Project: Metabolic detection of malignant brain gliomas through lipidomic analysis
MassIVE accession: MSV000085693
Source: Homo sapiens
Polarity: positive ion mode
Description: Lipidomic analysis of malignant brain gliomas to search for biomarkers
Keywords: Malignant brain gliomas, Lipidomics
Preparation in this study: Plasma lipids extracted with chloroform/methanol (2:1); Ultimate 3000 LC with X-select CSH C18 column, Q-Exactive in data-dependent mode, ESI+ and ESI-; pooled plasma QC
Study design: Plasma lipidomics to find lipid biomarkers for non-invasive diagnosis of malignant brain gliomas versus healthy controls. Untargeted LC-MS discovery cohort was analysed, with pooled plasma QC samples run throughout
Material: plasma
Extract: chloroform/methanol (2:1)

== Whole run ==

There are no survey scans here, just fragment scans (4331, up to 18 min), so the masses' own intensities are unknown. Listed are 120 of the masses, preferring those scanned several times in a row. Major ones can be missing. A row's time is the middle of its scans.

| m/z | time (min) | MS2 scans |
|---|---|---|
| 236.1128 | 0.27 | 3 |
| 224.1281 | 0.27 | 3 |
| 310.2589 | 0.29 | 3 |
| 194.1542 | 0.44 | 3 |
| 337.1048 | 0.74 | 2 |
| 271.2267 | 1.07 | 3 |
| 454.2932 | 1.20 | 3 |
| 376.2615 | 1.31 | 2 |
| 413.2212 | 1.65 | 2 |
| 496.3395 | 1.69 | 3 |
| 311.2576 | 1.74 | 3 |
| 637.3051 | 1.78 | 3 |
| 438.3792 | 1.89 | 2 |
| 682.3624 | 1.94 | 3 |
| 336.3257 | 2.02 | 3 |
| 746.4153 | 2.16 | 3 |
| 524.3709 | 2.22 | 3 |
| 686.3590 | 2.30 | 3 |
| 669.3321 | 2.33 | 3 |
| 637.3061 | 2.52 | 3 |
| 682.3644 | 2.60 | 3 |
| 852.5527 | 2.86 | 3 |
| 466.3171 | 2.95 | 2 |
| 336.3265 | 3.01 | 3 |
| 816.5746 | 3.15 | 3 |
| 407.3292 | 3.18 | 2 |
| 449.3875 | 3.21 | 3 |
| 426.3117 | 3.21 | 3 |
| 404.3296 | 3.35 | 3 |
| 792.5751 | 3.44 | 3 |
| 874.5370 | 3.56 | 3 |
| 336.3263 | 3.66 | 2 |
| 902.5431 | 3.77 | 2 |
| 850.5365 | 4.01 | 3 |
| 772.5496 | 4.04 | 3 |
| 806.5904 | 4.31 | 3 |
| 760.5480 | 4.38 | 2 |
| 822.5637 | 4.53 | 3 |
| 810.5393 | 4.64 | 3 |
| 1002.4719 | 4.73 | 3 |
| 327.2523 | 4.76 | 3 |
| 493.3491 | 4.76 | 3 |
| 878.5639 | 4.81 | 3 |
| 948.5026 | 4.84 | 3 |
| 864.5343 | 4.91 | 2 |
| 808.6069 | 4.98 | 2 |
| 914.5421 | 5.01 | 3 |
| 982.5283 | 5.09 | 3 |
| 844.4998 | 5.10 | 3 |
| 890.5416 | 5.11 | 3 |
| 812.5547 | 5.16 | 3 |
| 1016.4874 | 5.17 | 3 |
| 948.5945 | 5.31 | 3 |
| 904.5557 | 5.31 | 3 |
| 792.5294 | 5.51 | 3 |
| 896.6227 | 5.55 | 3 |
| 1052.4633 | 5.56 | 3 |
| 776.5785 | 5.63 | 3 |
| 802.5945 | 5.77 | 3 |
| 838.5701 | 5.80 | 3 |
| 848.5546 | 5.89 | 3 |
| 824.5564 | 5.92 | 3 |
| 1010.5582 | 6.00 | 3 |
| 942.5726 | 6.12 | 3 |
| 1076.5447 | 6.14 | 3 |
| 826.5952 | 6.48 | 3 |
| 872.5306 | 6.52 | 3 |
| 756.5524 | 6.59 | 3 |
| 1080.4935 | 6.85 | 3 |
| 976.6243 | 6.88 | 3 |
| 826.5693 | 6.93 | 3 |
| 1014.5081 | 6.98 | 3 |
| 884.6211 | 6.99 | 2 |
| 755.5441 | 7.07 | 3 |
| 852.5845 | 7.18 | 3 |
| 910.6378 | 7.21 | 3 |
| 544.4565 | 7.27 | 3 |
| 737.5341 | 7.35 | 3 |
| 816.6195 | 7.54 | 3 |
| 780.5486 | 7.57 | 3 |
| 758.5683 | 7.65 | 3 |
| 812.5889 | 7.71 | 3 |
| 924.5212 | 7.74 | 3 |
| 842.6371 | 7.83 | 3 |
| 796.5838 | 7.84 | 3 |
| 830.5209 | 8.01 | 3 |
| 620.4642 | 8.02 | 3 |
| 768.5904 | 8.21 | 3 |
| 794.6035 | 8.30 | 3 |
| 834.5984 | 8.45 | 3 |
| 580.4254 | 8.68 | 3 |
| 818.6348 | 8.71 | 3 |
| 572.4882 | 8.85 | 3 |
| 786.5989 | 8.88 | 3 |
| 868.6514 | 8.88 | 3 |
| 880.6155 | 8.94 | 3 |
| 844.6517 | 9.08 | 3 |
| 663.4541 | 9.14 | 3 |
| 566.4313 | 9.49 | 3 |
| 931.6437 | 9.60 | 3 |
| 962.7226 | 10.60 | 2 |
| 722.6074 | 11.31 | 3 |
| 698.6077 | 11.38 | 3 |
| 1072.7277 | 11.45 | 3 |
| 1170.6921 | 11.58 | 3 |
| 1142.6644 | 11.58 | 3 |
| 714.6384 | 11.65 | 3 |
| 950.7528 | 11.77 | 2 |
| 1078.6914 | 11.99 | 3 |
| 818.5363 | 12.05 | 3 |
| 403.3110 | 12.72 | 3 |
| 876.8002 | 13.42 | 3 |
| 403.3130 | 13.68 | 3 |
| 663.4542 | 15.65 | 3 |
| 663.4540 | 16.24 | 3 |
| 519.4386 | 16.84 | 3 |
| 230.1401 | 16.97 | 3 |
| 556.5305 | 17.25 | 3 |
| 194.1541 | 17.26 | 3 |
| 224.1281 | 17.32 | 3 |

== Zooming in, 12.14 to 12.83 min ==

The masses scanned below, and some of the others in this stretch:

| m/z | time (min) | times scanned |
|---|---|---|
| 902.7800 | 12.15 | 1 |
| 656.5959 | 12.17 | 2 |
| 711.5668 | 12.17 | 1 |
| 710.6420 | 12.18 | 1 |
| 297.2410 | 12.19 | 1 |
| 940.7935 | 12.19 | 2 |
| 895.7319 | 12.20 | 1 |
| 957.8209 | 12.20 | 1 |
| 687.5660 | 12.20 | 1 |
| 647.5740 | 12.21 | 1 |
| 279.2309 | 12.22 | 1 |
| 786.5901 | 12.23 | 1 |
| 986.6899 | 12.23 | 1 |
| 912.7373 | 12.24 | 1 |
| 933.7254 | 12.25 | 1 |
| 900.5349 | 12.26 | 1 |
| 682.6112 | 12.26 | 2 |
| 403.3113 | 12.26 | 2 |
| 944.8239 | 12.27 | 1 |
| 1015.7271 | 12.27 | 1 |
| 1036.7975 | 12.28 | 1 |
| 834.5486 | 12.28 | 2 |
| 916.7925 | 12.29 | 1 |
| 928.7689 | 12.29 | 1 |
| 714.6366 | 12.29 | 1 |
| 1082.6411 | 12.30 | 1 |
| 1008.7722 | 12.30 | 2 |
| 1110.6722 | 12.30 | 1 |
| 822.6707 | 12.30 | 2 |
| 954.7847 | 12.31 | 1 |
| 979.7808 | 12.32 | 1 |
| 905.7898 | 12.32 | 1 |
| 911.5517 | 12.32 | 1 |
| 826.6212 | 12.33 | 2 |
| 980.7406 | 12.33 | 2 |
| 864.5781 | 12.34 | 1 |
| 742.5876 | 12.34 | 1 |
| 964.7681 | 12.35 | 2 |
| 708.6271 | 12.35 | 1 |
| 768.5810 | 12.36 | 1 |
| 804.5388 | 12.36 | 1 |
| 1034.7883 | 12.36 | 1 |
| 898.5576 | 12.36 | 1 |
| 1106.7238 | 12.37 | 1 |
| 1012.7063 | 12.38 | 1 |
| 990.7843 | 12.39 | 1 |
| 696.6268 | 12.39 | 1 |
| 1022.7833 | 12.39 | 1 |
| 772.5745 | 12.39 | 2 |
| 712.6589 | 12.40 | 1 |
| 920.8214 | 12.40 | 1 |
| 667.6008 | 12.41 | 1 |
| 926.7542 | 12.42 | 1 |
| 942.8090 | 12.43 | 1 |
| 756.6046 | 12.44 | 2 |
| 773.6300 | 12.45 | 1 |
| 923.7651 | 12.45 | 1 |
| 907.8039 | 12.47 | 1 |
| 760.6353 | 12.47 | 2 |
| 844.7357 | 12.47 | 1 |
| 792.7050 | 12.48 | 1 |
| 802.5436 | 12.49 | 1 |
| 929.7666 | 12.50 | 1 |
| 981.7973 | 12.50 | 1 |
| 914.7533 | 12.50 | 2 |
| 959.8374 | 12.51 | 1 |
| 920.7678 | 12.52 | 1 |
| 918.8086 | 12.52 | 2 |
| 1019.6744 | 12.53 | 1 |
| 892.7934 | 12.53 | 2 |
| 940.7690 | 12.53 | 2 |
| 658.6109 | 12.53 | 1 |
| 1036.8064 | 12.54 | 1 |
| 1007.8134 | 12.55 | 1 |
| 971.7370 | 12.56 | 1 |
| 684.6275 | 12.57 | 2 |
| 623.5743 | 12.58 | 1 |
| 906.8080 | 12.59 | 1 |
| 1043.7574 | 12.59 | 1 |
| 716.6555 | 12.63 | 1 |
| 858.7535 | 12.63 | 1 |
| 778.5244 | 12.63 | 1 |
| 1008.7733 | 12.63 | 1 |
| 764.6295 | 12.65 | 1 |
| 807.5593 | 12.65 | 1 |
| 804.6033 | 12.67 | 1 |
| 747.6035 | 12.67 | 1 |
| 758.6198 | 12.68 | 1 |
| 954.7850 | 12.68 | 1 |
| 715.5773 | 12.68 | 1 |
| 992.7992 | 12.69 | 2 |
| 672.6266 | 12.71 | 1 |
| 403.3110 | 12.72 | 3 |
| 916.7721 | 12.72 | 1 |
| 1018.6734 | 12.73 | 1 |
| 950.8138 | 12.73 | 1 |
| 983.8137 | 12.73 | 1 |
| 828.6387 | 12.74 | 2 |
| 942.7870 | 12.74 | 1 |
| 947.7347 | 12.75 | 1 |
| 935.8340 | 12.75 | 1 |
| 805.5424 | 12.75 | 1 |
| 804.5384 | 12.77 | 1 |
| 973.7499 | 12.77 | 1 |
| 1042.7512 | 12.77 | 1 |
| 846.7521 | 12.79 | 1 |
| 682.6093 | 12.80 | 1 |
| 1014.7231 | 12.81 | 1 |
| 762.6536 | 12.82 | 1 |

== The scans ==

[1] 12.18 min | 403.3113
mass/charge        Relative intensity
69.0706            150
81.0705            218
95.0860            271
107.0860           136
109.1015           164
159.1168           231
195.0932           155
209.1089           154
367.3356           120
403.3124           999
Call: Ranked ion formulas (unconfirmed): C28H39N2+, score 0.21. Losses from the precursor: HCl to 367.3356. Low-mass fragments fit 159.1168 C12H15+, 109.1015 C8H13+, 107.0860 C8H11+, 95.0860 C7H11+, 81.0705 C6H9+, 69.0706 C5H9+.

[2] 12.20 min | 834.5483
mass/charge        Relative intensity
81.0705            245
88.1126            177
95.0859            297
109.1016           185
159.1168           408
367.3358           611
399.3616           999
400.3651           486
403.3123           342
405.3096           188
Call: Low-mass fragments fit 159.1168 C12H15+, 109.1016 C8H13+, 95.0859 C7H11+, 88.1126 C5H14N+, 81.0705 C6H9+.

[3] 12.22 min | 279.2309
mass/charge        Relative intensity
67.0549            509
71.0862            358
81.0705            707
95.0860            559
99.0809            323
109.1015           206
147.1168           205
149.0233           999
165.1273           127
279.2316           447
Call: Ion formula C18H31O2+; adduct and structure open. Estimated probability 1.00.
Peaks:
- 67.0549: C5H7+
- 71.0862: C5H11+
- 81.0705: C6H9+
- 95.0860: C7H11+
- 99.0809: C6H11O+
- 109.1015: C8H13+
- 147.1168: C11H15+
- 165.1273: C11H17O+
- 279.2316: C18H31O2+ precursor

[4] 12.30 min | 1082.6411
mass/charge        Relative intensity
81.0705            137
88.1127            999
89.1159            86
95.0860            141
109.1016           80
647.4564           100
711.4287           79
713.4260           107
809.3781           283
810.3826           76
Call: Low-mass fragments fit 109.1016 C8H13+, 95.0860 C7H11+, 88.1127 C5H14N+, 81.0705 C6H9+.

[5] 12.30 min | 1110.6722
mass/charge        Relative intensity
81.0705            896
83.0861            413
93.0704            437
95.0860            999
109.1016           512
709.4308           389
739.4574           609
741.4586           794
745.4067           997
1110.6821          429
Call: Low-mass fragments fit 109.1016 C8H13+, 95.0860 C7H11+, 93.0704 C7H9+, 83.0861 C6H11+, 81.0705 C6H9+.

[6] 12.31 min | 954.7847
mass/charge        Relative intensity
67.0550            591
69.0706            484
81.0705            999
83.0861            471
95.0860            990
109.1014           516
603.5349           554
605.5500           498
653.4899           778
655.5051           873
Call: Best ion formula, uncertain: C63H104NO5+. Another ion of the same compound would help confirm this. Estimated probability 0.61.
Peaks:
- 67.0550: C5H7+
- 69.0706: C5H9+
- 81.0705: C6H9+
- 83.0861: C6H11+
- 95.0860: C7H11+
- 109.1014: C8H13+
- 603.5349: C39H71O4+
- 605.5500: C39H73O4+
- 653.4899: C45H65O3+
- 655.5051: C45H67O3+

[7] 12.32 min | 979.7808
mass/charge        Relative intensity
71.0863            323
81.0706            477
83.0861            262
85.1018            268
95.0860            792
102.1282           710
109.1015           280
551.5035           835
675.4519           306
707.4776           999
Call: Low-mass fragments fit 109.1015 C8H13+, 102.1282 C6H16N+, 95.0860 C7H11+, 85.1018 C6H13+, 83.0861 C6H11+, 81.0706 C6H9+, 71.0863 C5H11+.

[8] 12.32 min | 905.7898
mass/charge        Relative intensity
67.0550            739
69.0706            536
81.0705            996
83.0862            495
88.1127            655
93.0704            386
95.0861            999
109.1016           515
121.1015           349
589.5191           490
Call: Best ion formula, uncertain: C55H105N2O7+. Another ion of the same compound would help confirm this. Estimated probability 0.85.
Peaks:
- 67.0550: C5H7+
- 69.0706: C5H9+
- 81.0705: C6H9+
- 83.0862: C6H11+
- 88.1127: C5H14N+
- 93.0704: C7H9+
- 95.0861: C7H11+
- 109.1016: C8H13+
- 121.1015: C9H13+

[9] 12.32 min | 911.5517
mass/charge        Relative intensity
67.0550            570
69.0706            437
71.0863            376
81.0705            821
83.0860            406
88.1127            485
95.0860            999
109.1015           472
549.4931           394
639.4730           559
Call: Low-mass fragments fit 109.1015 C8H13+, 95.0860 C7H11+, 88.1127 C5H14N+, 83.0860 C6H11+, 81.0705 C6H9+, 71.0863 C5H11+, 69.0706 C5H9+, 67.0550 C5H7+.

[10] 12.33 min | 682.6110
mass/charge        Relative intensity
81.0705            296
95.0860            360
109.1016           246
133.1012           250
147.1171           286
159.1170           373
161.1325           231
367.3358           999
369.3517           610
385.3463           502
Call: Ion C45H80NO3+, likely [M+NH4]+ of C45H76O3; structure open. Estimated probability 0.85. Class: Steroids and steroid derivatives. A better scan would help confirm this.
Peaks:
- 81.0705: C6H9+
- 95.0860: C7H11+
- 109.1016: C8H13+
- 133.1012: C10H13+
- 147.1171: C11H15+
- 159.1170: C12H15+
- 161.1325: C12H17+
- 367.3358: C27H43+
- 369.3517: C27H45+
- 385.3463: C27H45O+

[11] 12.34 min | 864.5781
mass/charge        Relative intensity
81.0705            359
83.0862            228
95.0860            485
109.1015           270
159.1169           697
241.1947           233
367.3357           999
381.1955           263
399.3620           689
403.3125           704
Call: Low-mass fragments fit 159.1169 C12H15+, 109.1015 C8H13+, 95.0860 C7H11+, 83.0862 C6H11+, 81.0705 C6H9+.

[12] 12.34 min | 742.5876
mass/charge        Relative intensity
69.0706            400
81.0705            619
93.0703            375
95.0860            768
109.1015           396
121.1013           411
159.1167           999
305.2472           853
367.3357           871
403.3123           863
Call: Ranked ion formulas (unconfirmed): C42H80NO9+, score 0.18. Low-mass fragments fit 121.1013 C9H13+, 109.1015 C8H13+, 95.0860 C7H11+, 93.0703 C7H9+, 81.0705 C6H9+, 69.0706 C5H9+.

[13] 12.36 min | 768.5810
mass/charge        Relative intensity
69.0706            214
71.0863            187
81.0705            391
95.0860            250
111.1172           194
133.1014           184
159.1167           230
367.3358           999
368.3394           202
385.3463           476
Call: Low-mass fragments fit 133.1014 C10H13+, 111.1172 C8H15+, 95.0860 C7H11+, 81.0705 C6H9+, 71.0863 C5H11+, 69.0706 C5H9+.

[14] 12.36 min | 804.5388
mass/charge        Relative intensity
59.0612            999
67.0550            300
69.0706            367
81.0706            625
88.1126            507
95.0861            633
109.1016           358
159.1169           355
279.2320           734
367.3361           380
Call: Low-mass fragments fit 159.1169 C12H15+, 109.1016 C8H13+, 95.0861 C7H11+, 88.1126 C5H14N+, 81.0706 C6H9+, 69.0706 C5H9+, 67.0550 C5H7+, 59.0612 C2H7N2+.

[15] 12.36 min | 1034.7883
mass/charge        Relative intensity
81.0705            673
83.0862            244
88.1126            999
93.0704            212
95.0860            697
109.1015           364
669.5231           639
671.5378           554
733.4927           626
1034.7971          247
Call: Low-mass fragments fit 109.1015 C8H13+, 95.0860 C7H11+, 93.0704 C7H9+, 88.1126 C5H14N+, 83.0862 C6H11+, 81.0705 C6H9+.

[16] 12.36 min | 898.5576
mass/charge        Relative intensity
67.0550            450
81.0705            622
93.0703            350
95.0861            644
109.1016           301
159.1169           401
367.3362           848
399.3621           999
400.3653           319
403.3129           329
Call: Low-mass fragments fit 159.1169 C12H15+, 109.1016 C8H13+, 95.0861 C7H11+, 93.0703 C7H9+, 81.0705 C6H9+, 67.0550 C5H7+.

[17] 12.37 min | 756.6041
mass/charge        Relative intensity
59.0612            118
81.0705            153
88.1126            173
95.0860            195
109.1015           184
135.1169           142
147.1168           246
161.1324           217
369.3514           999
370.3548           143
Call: Low-mass fragments fit 161.1324 C12H17+, 147.1168 C11H15+, 135.1169 C10H15+, 109.1015 C8H13+, 95.0860 C7H11+, 88.1126 C5H14N+, 81.0705 C6H9+, 59.0612 C2H7N2+.

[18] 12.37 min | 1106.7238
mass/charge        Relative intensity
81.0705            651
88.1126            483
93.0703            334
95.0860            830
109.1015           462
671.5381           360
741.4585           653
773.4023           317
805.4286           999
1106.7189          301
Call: Low-mass fragments fit 109.1015 C8H13+, 95.0860 C7H11+, 93.0703 C7H9+, 88.1126 C5H14N+, 81.0705 C6H9+.

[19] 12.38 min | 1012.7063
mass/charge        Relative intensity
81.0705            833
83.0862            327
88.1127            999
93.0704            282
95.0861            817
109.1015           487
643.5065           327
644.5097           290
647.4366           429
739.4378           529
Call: Low-mass fragments fit 109.1015 C8H13+, 95.0861 C7H11+, 93.0704 C7H9+, 88.1127 C5H14N+, 83.0862 C6H11+, 81.0705 C6H9+.

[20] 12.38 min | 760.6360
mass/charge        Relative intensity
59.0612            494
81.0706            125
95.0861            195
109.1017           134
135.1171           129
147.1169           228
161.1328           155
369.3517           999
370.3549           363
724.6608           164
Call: Losses from the precursor: HCl to 724.6608. Low-mass fragments fit 161.1328 C12H17+, 147.1169 C11H15+, 135.1171 C10H15+, 109.1017 C8H13+, 95.0861 C7H11+, 81.0706 C6H9+, 59.0612 C2H7N2+.

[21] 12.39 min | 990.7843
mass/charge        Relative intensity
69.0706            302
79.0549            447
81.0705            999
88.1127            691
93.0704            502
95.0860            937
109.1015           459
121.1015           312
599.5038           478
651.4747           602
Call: Low-mass fragments fit 121.1015 C9H13+, 109.1015 C8H13+, 95.0860 C7H11+, 93.0704 C7H9+, 88.1127 C5H14N+, 81.0705 C6H9+, 79.0549 C6H7+, 69.0706 C5H9+.

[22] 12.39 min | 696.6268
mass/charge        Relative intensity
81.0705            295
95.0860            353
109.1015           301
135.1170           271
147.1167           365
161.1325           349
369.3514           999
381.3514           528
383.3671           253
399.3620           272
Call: Ion C46H82NO3+, likely [M+NH4]+ of C46H78O3; structure open. Estimated probability 0.85.
Peaks:
- 81.0705: C6H9+
- 95.0860: C7H11+
- 109.1015: C8H13+
- 135.1170: C10H15+
- 147.1167: C11H15+
- 161.1325: C12H17+
- 369.3514: C27H45+
- 381.3514: C28H45+
- 383.3671: C28H47+
- 399.3620: C28H47O+

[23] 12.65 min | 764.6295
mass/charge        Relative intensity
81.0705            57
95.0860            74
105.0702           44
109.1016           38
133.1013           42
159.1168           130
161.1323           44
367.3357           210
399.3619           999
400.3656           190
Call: Low-mass fragments fit 159.1168 C12H15+, 95.0860 C7H11+, 81.0705 C6H9+.

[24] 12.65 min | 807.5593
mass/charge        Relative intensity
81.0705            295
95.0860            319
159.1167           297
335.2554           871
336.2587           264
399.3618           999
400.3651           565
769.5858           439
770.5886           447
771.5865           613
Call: Losses from the precursor: HCl to 771.5865. Low-mass fragments fit 95.0860 C7H11+, 81.0705 C6H9+.

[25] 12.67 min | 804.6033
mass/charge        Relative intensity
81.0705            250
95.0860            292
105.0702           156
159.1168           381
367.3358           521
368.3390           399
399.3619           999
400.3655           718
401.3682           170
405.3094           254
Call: Low-mass fragments fit 159.1168 C12H15+, 105.0702 C8H9+, 95.0860 C7H11+, 81.0705 C6H9+.

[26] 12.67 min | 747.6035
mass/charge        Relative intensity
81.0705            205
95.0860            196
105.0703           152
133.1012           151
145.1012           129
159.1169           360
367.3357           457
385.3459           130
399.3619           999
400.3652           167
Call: Ranked ion formulas (unconfirmed): C41H84N2O7P+, score 0.11. Low-mass fragments fit 159.1169 C12H15+, 145.1012 C11H13+, 133.1012 C10H13+, 105.0703 C8H9+, 95.0860 C7H11+, 81.0705 C6H9+.

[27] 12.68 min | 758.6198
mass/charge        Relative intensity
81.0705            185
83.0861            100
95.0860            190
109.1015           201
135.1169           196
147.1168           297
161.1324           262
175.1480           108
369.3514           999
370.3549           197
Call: Low-mass fragments fit 147.1168 C11H15+, 135.1169 C10H15+, 109.1015 C8H13+, 95.0860 C7H11+, 83.0861 C6H11+, 81.0705 C6H9+.

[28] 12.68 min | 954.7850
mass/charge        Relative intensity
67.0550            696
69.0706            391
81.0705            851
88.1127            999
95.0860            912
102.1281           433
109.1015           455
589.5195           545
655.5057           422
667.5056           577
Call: Best ion formula, uncertain: C63H104NO5+. Another ion of the same compound would help confirm this. Estimated probability 0.68.
Peaks:
- 67.0550: C5H7+
- 69.0706: C5H9+
- 81.0705: C6H9+
- 88.1127: C5H14N+
- 95.0860: C7H11+
- 102.1281: C6H16N+
- 109.1015: C8H13+
- 589.5195: C38H69O4+
- 655.5057: C45H67O3+
- 667.5056: C46H67O3+

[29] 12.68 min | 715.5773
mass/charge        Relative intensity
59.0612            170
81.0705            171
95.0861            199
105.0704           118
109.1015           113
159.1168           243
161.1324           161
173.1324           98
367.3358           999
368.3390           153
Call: Low-mass fragments fit 161.1324 C12H17+, 159.1168 C12H15+, 109.1015 C8H13+, 105.0704 C8H9+, 95.0861 C7H11+, 81.0705 C6H9+, 59.0612 C2H7N2+.

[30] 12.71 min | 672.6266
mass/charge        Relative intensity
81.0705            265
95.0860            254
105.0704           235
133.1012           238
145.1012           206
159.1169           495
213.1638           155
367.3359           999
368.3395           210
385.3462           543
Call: Best ion formula, uncertain: C44H82NO3+. Another ion of the same compound would help confirm this. Estimated probability 0.62.
Peaks:
- 81.0705: C6H9+
- 95.0860: C7H11+
- 105.0704: C8H9+
- 133.1012: C10H13+
- 145.1012: C11H13+
- 159.1169: C12H15+
- 213.1638: C16H21+
- 367.3359: C27H43+
- 385.3462: C27H45O+

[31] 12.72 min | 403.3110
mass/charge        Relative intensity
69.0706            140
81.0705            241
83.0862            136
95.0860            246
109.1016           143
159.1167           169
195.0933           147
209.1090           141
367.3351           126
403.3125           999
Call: Ranked ion formulas (unconfirmed): C28H39N2+, score 0.32. Losses from the precursor: HCl to 367.3351. Low-mass fragments fit 109.1016 C8H13+, 95.0860 C7H11+, 83.0862 C6H11+, 81.0705 C6H9+, 69.0706 C5H9+.

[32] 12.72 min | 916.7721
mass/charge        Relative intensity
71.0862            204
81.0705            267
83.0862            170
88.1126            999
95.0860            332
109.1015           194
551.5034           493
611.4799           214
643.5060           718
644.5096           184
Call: Best ion formula, uncertain: C60H102NO5+. Another ion of the same compound would help confirm this. Estimated probability 0.54.
Peaks:
- 71.0862: C5H11+
- 81.0705: C6H9+
- 83.0862: C6H11+
- 88.1126: C5H14N+
- 95.0860: C7H11+
- 109.1015: C8H13+
- 551.5034: C35H67O4+
- 643.5060: C44H67O3+

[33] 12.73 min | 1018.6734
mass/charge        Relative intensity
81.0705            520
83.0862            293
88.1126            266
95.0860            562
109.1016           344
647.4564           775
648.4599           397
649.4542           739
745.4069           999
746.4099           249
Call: Low-mass fragments fit 109.1016 C8H13+, 95.0860 C7H11+, 88.1126 C5H14N+, 83.0862 C6H11+, 81.0705 C6H9+.

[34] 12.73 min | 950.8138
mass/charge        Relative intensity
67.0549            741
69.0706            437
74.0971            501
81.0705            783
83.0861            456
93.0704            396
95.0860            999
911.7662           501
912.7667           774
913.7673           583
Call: Ion formula C61H108NO6+; adduct and structure open. A better scan would help confirm this. Estimated probability 0.98.
Peaks:
- 67.0549: C5H7+
- 69.0706: C5H9+
- 81.0705: C6H9+
- 83.0861: C6H11+
- 93.0704: C7H9+
- 95.0860: C7H11+

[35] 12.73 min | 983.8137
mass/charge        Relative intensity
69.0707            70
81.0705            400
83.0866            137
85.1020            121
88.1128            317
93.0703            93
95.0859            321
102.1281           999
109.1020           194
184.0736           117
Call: Low-mass fragments fit 109.1020 C8H13+, 102.1281 C6H16N+, 95.0859 C7H11+, 93.0703 C7H9+, 88.1128 C5H14N+, 85.1020 C6H13+, 83.0866 C6H11+, 81.0705 C6H9+, 69.0707 C5H9+.

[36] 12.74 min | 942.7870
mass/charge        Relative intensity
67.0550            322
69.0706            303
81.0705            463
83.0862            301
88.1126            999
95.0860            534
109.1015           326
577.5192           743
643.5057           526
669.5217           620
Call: Best ion formula, uncertain: C57H109KNO6+. Another ion of the same compound would help confirm this. Estimated probability 0.81.
Peaks:
- 67.0550: C5H7+
- 69.0706: C5H9+
- 81.0705: C6H9+
- 83.0862: C6H11+
- 88.1126: C5H14N+
- 95.0860: C7H11+
- 109.1015: C8H13+
- 577.5192: C37H69O4+
- 643.5057: C39H72KO4+
- 669.5217: C41H74KO4+

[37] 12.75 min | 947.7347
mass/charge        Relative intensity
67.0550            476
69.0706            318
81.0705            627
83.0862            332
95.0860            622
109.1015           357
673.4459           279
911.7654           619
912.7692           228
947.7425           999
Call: Losses from the precursor: HCl to 911.7654. Low-mass fragments fit 109.1015 C8H13+, 95.0860 C7H11+, 83.0862 C6H11+, 81.0705 C6H9+, 69.0706 C5H9+, 67.0550 C5H7+.

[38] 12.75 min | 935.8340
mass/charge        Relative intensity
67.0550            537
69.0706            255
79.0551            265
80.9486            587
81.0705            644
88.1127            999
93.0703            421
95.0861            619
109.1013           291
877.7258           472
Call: Best ion formula, uncertain: C57H111N2O7+. Another ion of the same compound would help confirm this. Estimated probability 0.75.
Peaks:
- 67.0550: C5H7+
- 69.0706: C5H9+
- 79.0551: C6H7+
- 81.0705: C6H9+
- 88.1127: C5H14N+
- 93.0703: C7H9+
- 95.0861: C7H11+
- 109.1013: C8H13+

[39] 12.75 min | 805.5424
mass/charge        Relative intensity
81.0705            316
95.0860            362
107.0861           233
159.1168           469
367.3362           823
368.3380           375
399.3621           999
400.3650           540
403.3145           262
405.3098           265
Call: Low-mass fragments fit 159.1168 C12H15+, 107.0861 C8H11+, 95.0860 C7H11+, 81.0705 C6H9+.

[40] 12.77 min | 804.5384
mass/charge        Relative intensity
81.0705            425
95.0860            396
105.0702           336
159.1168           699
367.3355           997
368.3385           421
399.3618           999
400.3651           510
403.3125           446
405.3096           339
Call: Low-mass fragments fit 159.1168 C12H15+, 105.0702 C8H9+, 95.0860 C7H11+, 81.0705 C6H9+.

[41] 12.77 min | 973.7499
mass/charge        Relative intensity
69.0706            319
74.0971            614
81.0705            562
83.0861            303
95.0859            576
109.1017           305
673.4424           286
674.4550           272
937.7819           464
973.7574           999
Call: Losses from the precursor: HCl to 937.7819. Low-mass fragments fit 109.1017 C8H13+, 95.0859 C7H11+, 83.0861 C6H11+, 81.0705 C6H9+, 74.0971 C4H12N+, 69.0706 C5H9+.

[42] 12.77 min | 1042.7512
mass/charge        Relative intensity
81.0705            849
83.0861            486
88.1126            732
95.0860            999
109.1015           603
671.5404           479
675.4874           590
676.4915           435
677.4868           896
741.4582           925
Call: Low-mass fragments fit 109.1015 C8H13+, 95.0860 C7H11+, 88.1126 C5H14N+, 83.0861 C6H11+, 81.0705 C6H9+.

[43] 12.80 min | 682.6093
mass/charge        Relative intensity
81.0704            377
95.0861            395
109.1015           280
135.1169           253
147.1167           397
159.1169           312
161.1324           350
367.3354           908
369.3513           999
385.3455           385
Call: Likely the lipid CE 18:2;O (C45H76O3, [M+NH4]+). Estimated probability 0.81.
Peaks:
- 81.0704: C6H9+
- 95.0861: C7H11+
- 109.1015: C8H13+
- 135.1169: C10H15+
- 147.1167: C11H15+
- 159.1169: C12H15+
- 161.1324: C12H17+
- 367.3354: C27H43+
- 369.3513: C27H45+
- 385.3455: C27H45O+

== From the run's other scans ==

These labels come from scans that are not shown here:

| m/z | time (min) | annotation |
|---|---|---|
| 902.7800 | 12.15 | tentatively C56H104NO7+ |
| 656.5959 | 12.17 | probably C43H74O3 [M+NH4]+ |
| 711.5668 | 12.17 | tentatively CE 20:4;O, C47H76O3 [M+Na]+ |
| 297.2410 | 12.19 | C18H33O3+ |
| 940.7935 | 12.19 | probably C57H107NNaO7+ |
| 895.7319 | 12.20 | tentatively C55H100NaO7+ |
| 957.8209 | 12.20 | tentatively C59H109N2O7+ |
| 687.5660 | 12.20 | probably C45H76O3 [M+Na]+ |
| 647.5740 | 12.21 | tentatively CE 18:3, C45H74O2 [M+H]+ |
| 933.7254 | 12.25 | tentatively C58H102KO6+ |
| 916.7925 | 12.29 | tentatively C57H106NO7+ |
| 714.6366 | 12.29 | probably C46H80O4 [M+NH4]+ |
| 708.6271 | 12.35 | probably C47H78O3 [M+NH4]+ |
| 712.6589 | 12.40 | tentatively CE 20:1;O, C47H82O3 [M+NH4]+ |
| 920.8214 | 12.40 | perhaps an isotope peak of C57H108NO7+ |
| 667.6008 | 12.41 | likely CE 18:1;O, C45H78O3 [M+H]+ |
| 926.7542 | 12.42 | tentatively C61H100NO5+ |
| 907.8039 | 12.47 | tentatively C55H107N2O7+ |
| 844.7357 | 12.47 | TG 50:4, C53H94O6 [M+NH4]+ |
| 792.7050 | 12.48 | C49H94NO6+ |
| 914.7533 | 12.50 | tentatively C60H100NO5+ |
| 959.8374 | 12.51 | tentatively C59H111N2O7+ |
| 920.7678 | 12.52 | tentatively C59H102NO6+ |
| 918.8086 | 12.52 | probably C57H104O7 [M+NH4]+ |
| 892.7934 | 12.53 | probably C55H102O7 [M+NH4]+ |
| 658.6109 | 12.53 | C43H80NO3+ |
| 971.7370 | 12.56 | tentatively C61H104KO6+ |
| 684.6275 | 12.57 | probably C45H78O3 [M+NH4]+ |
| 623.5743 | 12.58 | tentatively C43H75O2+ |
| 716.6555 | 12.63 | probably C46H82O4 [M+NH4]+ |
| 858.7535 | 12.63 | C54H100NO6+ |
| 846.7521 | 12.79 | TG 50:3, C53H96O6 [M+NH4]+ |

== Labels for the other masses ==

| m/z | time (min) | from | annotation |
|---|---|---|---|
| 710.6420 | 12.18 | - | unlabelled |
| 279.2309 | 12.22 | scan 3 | C18H31O2+ |
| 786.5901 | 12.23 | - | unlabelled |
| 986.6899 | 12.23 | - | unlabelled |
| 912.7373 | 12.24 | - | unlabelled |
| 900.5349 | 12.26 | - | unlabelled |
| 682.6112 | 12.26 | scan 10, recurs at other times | probably C45H76O3 [M+NH4]+ (perhaps background, or a peak's tail) |
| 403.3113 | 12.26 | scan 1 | unlabelled |
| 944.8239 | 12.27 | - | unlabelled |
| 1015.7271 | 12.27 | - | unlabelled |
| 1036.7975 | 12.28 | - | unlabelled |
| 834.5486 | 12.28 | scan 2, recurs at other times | unlabelled (perhaps background, or a peak's tail) |
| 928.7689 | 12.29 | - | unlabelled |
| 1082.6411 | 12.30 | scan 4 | unlabelled |
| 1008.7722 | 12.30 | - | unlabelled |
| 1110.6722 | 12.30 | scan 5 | unlabelled |
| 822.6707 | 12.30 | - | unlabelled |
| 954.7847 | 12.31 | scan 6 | tentatively C63H104NO5+ |
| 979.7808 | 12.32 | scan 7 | unlabelled |
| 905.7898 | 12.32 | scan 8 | tentatively C55H105N2O7+ |
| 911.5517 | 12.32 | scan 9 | unlabelled |
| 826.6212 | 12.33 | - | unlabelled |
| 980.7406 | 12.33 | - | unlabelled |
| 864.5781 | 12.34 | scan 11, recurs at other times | unlabelled (perhaps background, or a peak's tail) |
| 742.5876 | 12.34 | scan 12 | unlabelled |
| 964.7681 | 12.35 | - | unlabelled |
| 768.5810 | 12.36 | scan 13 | unlabelled |
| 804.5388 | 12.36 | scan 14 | unlabelled |
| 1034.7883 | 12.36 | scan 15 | unlabelled |
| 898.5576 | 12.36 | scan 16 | unlabelled |
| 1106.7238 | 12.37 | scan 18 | unlabelled |
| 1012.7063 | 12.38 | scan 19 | unlabelled |
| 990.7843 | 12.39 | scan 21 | unlabelled |
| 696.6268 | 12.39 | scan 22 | probably C46H78O3 [M+NH4]+ |
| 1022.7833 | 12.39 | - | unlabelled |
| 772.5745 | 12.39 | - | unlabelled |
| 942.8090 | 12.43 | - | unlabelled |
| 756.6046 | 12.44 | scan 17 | unlabelled |
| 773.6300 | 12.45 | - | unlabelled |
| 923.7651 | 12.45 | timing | probably [M+Na]+ of the molecule that gives 918.8086 (C57H104O7) |
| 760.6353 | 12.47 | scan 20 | unlabelled |
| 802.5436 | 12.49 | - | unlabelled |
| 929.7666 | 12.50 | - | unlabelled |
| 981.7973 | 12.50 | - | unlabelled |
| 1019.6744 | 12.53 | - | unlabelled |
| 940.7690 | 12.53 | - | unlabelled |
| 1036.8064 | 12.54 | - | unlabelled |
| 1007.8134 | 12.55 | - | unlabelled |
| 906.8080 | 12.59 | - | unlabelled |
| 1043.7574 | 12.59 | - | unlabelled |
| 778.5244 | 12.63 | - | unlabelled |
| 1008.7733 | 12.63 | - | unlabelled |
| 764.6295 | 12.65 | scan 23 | unlabelled |
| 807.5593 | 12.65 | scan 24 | unlabelled |
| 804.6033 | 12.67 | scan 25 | unlabelled |
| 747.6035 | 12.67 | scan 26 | unlabelled |
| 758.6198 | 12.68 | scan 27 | unlabelled |
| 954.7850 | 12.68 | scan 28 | tentatively C63H104NO5+ |
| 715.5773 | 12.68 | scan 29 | unlabelled |
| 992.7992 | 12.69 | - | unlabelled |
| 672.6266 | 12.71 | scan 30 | tentatively C44H82NO3+ |
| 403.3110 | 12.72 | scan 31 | unlabelled |
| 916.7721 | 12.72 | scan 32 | tentatively C60H102NO5+ |
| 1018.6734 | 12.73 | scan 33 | unlabelled |
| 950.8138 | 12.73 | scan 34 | probably C61H108NO6+ |
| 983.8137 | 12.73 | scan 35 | unlabelled |
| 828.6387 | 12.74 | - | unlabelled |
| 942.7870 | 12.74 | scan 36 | tentatively C57H109KNO6+ |
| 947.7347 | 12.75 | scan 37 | unlabelled |
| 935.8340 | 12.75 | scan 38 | tentatively C57H111N2O7+ |
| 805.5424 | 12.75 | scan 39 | unlabelled |
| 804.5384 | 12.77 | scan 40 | unlabelled |
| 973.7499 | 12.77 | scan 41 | unlabelled |
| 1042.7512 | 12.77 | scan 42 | unlabelled |
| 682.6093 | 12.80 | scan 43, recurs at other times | likely CE 18:2;O, C45H76O3 [M+NH4]+ (perhaps background, or a peak's tail) |
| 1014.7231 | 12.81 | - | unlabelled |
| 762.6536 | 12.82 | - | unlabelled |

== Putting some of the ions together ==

- At 12.52 min, 2 masses probably come from one molecule, C57H104O7: 918.8086 [M+NH4]+ and 923.7651 [M+Na]+.